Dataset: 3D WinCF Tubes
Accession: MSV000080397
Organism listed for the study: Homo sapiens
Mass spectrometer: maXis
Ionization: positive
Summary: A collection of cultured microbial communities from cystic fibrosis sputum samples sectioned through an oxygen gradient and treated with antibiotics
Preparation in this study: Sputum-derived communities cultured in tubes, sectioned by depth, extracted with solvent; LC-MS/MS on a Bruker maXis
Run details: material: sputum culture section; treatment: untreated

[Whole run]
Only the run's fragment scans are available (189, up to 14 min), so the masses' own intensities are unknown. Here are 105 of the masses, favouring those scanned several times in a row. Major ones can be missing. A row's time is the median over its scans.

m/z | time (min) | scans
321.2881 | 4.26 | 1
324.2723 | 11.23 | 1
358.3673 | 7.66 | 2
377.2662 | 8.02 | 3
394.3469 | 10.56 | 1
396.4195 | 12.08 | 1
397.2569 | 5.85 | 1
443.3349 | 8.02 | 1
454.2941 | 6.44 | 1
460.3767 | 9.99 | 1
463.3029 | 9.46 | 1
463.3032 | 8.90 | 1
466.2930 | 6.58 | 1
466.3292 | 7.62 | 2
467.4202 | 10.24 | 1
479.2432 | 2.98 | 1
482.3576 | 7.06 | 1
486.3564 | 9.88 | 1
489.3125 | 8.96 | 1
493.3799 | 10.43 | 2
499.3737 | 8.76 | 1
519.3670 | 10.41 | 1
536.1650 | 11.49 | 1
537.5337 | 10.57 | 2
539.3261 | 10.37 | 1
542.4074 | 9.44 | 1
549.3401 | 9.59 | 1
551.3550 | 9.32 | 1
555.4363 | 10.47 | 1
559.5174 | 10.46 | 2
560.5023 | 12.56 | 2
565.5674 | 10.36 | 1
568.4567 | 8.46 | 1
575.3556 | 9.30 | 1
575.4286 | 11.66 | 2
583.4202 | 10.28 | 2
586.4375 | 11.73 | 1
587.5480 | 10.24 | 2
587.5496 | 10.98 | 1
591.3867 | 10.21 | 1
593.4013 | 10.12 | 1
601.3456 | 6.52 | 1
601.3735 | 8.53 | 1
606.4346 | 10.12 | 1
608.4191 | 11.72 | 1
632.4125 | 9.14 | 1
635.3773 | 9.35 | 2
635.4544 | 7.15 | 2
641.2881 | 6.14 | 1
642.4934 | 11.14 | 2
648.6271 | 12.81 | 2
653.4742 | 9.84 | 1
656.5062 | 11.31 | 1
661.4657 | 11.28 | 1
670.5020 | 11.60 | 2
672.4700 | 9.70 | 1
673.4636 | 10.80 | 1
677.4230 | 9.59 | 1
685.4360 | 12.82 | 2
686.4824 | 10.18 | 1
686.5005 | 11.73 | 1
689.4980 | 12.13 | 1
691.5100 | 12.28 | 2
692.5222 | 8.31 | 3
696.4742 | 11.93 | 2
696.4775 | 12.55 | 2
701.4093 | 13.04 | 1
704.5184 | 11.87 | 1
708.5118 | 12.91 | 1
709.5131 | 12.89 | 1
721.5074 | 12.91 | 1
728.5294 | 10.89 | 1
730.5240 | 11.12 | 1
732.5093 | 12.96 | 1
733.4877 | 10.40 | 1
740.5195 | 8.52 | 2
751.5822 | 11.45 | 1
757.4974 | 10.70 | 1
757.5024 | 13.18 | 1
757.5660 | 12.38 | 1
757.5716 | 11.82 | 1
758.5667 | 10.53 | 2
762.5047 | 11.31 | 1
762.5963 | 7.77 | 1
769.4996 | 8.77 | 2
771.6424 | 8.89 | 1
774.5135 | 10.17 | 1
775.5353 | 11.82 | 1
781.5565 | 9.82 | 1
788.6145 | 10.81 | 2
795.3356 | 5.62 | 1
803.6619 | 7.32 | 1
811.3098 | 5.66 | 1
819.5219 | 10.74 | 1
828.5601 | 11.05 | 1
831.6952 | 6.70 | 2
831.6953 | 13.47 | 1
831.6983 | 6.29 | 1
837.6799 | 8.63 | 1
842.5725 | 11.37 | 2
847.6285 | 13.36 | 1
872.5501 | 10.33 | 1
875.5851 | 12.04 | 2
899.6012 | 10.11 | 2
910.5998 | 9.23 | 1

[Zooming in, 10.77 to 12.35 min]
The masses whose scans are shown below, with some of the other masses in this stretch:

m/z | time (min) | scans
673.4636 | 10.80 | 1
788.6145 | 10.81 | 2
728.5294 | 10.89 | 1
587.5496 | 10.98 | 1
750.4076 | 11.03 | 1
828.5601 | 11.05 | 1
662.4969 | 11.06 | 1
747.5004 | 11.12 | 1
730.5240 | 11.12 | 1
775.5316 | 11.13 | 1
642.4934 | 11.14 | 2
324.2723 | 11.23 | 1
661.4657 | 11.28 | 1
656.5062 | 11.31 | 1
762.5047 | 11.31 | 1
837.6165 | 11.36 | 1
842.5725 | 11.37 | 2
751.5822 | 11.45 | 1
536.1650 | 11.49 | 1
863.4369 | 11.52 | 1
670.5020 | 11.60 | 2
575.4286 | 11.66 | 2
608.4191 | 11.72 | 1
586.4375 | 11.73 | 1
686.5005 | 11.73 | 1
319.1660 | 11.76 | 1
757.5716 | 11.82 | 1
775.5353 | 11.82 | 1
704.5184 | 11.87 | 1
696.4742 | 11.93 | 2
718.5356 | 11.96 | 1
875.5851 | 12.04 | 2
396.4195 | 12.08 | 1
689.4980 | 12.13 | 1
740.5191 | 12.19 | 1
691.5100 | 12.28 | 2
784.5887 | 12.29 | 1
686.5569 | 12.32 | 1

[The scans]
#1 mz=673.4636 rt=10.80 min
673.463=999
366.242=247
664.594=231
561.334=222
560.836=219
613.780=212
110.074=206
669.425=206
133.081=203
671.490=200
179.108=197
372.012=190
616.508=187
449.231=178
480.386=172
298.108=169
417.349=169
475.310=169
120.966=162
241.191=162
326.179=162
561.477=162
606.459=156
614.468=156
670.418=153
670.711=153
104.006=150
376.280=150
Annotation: Best ion formula, uncertain: C40H65O8+. A better scan would help confirm this. Much of the strong signal is not assigned to this ion.

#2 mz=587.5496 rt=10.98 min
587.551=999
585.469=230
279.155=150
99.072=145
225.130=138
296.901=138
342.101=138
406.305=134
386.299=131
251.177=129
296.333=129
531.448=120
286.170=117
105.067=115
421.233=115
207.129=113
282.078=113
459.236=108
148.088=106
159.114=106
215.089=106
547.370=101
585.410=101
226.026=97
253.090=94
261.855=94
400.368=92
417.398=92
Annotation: Ion formula C36H72N2NaO2+; adduct and structure open. This ion alone may not settle the call.

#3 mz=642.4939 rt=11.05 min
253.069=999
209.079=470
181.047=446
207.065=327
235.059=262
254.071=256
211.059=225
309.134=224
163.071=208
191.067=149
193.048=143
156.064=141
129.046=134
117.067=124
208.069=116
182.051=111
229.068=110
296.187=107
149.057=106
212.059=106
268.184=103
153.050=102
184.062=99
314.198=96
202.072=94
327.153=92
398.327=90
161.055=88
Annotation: Best ion formula, uncertain: C36H68NO8+. A better scan would help confirm this. Estimated probability 0.73.
Peaks:
  m/z 156.064 C7H10NO3+
  m/z 193.048 C10H9O4+
  m/z 207.065 C11H11O4+
  m/z 209.079 C11H13O4+
  m/z 211.059 C10H11O5+
  m/z 229.068 C10H13O6+
  m/z 235.059 C12H11O5+
  m/z 253.069 C12H13O6+
  m/z 296.187 C16H26NO4+
  m/z 309.134 C16H21O6+
  m/z 314.198 C16H28NO5+
  m/z 398.327 C23H44NO4+

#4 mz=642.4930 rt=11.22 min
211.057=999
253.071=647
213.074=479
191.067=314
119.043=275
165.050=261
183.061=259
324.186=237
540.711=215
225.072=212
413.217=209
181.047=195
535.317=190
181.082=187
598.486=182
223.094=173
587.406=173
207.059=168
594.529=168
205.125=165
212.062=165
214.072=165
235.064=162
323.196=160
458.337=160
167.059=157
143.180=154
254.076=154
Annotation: Best ion formula, uncertain: C36H68NO8+. A better scan would help confirm this. Much of the strong signal is not assigned to this ion.

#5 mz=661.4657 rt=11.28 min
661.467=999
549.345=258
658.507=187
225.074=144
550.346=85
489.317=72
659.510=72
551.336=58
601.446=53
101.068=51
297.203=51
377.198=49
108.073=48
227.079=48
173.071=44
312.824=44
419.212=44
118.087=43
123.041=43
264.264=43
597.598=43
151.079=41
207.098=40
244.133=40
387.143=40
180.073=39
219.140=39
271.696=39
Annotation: Best ion formula, uncertain: C37H66NaO8+. This ion alone may not settle the call.

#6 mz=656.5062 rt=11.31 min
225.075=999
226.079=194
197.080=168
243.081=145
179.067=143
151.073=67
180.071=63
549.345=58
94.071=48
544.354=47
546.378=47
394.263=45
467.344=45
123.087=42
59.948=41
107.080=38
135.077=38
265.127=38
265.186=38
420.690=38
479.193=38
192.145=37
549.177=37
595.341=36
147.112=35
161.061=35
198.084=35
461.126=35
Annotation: Best ion formula, uncertain: C37H70NO8+. A better scan would help confirm this. Estimated probability 0.69.
Peaks:
  m/z 197.080 C10H13O4+
  m/z 225.075 C11H13O5+

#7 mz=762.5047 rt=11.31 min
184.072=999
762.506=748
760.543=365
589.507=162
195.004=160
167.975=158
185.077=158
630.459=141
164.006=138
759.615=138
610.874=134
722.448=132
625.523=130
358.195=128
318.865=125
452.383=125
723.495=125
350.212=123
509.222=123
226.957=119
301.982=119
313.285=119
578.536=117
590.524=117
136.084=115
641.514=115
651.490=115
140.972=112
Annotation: Best ion formula, uncertain: C43H73NO8P+. Estimated probability 0.59.
Peaks:
  m/z 184.072 C5H15NO4P+
  m/z 195.004 C5H8O6P+
  m/z 350.212 C23H28NO2+
  m/z 358.195 C14H33NO7P+
  m/z 452.383 C24H55NO4P+
  m/z 630.459 C38H65NO4P+
  m/z 641.514 C41H69O5+
  m/z 651.490 C42H68O3P+
  m/z 723.495 C41H72O8P+ (loss of C2HN)
  m/z 762.506 precursor

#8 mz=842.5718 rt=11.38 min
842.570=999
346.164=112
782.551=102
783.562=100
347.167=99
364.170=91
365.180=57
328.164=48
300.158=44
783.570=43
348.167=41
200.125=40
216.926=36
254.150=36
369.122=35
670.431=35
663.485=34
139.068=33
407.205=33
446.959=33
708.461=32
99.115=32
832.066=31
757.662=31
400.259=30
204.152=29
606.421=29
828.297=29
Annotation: Mass differences fit C2H4O2 to 782.551. Low-mass fragments fit 99.115 C7H15+.

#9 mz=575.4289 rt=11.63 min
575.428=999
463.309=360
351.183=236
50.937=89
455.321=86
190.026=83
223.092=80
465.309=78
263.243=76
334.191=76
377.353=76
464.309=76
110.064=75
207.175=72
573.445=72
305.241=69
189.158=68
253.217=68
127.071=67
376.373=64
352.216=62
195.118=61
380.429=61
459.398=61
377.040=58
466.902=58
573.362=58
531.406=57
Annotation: Best ion formula, uncertain: C33H60NaO6+. A better scan would help confirm this.

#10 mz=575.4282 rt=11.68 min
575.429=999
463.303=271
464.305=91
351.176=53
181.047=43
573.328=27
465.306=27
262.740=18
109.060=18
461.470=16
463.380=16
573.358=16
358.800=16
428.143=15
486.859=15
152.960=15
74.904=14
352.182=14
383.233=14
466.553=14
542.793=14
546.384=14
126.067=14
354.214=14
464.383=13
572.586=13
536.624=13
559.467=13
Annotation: Best ion formula, uncertain: C33H60NaO6+. Estimated probability 0.55.
Peaks:
  m/z 181.047 C7H10NaO4+
  m/z 351.176 C17H28NaO6+
  m/z 463.303 C25H44NaO6+
  m/z 463.380 C29H51O4+
  m/z 575.429 precursor

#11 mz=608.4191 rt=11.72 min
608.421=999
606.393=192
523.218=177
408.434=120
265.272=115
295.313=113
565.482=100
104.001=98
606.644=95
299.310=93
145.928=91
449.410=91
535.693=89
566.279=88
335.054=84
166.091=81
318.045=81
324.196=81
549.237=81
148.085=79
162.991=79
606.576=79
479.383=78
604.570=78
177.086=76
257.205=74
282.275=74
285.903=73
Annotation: Best ion formula, uncertain: C36H60NNaO3P+. This ion alone may not settle the call.

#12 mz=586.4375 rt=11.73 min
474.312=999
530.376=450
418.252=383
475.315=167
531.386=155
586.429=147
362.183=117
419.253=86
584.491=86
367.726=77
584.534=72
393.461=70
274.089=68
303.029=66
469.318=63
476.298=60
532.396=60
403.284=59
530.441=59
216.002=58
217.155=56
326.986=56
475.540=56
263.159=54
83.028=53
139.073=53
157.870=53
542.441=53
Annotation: Best ion formula, uncertain: C38H56N3O2+. A better scan would help confirm this. Estimated probability 0.73.
Peaks:
  m/z 362.183 C22H24N3O2+
  m/z 469.318 C32H41N2O+
  m/z 474.312 C30H40N3O2+
  m/z 530.376 C34H48N3O2+ (loss of C4H8)
  m/z 530.441 C36H56N3+ (loss of C2O2)
  m/z 542.441 C37H56N3+ (loss of CO2)
  m/z 586.429 precursor

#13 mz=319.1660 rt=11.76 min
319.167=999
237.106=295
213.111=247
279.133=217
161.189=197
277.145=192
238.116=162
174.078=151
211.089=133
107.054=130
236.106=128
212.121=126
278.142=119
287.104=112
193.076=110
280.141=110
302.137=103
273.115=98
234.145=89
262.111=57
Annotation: Ion formula C20H24NaO2+; adduct and structure open. This ion alone may not settle the call. Much of the strong signal is not assigned to this ion.

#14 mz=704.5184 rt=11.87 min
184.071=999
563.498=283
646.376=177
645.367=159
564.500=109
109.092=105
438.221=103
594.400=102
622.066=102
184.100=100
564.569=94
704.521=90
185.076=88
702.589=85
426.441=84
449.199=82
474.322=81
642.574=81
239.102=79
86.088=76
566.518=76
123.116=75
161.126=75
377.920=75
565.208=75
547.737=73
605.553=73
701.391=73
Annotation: Best ion formula, uncertain: C38H75NO8P+.

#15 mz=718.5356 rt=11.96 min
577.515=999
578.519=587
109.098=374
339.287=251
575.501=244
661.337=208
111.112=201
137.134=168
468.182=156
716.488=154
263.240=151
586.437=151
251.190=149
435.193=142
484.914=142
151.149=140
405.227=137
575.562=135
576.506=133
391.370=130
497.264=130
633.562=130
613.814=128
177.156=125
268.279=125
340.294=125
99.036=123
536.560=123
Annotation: Level 3: PE 34:1 | C39H76NO8P | [M+H]+.
Peaks:
  m/z 151.149 C11H19+
  m/z 339.287 C21H39O3+
  m/z 575.501 C37H67O4+
  m/z 576.506 C33H71NO4P+
  m/z 577.515 C37H69O4+

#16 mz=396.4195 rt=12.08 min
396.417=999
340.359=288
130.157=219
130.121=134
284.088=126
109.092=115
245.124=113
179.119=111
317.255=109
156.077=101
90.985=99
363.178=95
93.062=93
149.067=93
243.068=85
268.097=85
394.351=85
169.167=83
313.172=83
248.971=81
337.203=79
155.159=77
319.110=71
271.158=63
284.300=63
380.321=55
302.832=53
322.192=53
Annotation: Best ion formula, uncertain: C26H54NO+.

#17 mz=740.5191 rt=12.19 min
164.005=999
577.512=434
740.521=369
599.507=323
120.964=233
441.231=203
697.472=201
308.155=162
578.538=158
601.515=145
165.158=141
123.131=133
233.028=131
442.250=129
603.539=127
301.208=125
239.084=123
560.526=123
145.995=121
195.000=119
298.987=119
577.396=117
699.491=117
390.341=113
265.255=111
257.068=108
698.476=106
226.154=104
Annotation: Best ion formula, uncertain: C39H76NNaO8P+.

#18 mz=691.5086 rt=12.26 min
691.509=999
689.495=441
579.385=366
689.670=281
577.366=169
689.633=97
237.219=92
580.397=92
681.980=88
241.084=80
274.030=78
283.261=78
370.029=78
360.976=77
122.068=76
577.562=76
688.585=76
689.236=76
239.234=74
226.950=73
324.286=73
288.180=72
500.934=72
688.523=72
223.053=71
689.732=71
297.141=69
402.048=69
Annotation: Best ion formula, uncertain: C39H72NaO8+. This ion alone may not settle the call.

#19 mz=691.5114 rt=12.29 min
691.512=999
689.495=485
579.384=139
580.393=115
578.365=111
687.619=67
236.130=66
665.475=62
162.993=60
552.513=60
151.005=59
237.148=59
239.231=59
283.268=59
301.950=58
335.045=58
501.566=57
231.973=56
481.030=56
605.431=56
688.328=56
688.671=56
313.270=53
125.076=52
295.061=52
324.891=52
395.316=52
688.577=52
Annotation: Best ion formula, uncertain: C39H72NaO8+. This ion alone may not settle the call.

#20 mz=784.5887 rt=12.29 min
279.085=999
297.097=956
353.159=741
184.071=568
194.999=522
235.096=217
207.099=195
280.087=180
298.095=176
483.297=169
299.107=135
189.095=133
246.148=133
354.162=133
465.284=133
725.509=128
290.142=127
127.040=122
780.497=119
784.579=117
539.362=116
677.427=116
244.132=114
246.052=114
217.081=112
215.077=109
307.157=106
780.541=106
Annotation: Best ion formula, uncertain: C44H83NO8P+. A better scan would help confirm this.

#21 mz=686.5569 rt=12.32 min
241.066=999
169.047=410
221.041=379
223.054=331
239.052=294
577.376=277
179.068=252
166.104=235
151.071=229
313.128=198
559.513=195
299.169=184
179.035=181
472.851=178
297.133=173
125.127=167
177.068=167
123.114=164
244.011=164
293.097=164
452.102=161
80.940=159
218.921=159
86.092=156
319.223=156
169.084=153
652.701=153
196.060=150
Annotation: Best ion formula, uncertain: C39H76NO8+. A better scan would help confirm this.

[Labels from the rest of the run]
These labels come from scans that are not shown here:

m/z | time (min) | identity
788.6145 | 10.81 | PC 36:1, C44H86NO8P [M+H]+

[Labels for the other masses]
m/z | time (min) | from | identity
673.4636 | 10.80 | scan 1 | tentatively C40H65O8+ (the spectrum may be mixed)
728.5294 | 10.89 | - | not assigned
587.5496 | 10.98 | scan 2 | probably C36H72N2NaO2+
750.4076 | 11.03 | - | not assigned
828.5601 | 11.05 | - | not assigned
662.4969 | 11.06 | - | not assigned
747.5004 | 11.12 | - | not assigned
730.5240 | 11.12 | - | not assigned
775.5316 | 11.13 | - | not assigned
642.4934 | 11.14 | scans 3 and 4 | tentatively C36H68NO8+
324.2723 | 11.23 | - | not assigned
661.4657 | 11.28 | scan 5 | tentatively C37H66NaO8+
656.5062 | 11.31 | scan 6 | tentatively C37H70NO8+
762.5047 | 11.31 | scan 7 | tentatively C43H73NO8P+
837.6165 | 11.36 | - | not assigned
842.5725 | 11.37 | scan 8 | not assigned
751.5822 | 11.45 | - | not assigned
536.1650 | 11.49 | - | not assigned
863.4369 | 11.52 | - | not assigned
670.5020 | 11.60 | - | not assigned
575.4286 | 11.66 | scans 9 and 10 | tentatively C33H60NaO6+
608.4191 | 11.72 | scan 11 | tentatively C36H60NNaO3P+
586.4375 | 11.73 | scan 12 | tentatively C38H56N3O2+
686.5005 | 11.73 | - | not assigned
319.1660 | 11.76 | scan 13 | probably C20H24NaO2+ (the spectrum may be mixed)
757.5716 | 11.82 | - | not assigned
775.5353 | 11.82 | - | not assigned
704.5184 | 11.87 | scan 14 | tentatively C38H75NO8P+
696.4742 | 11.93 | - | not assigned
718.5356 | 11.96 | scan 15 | PE 34:1, C39H76NO8P [M+H]+
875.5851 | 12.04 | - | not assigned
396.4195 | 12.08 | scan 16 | tentatively C26H54NO+
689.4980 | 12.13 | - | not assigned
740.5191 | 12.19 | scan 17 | tentatively C39H76NNaO8P+
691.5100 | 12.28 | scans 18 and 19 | tentatively C39H72NaO8+
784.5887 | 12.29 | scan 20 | tentatively C44H83NO8P+
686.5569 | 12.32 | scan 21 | tentatively C39H76NO8+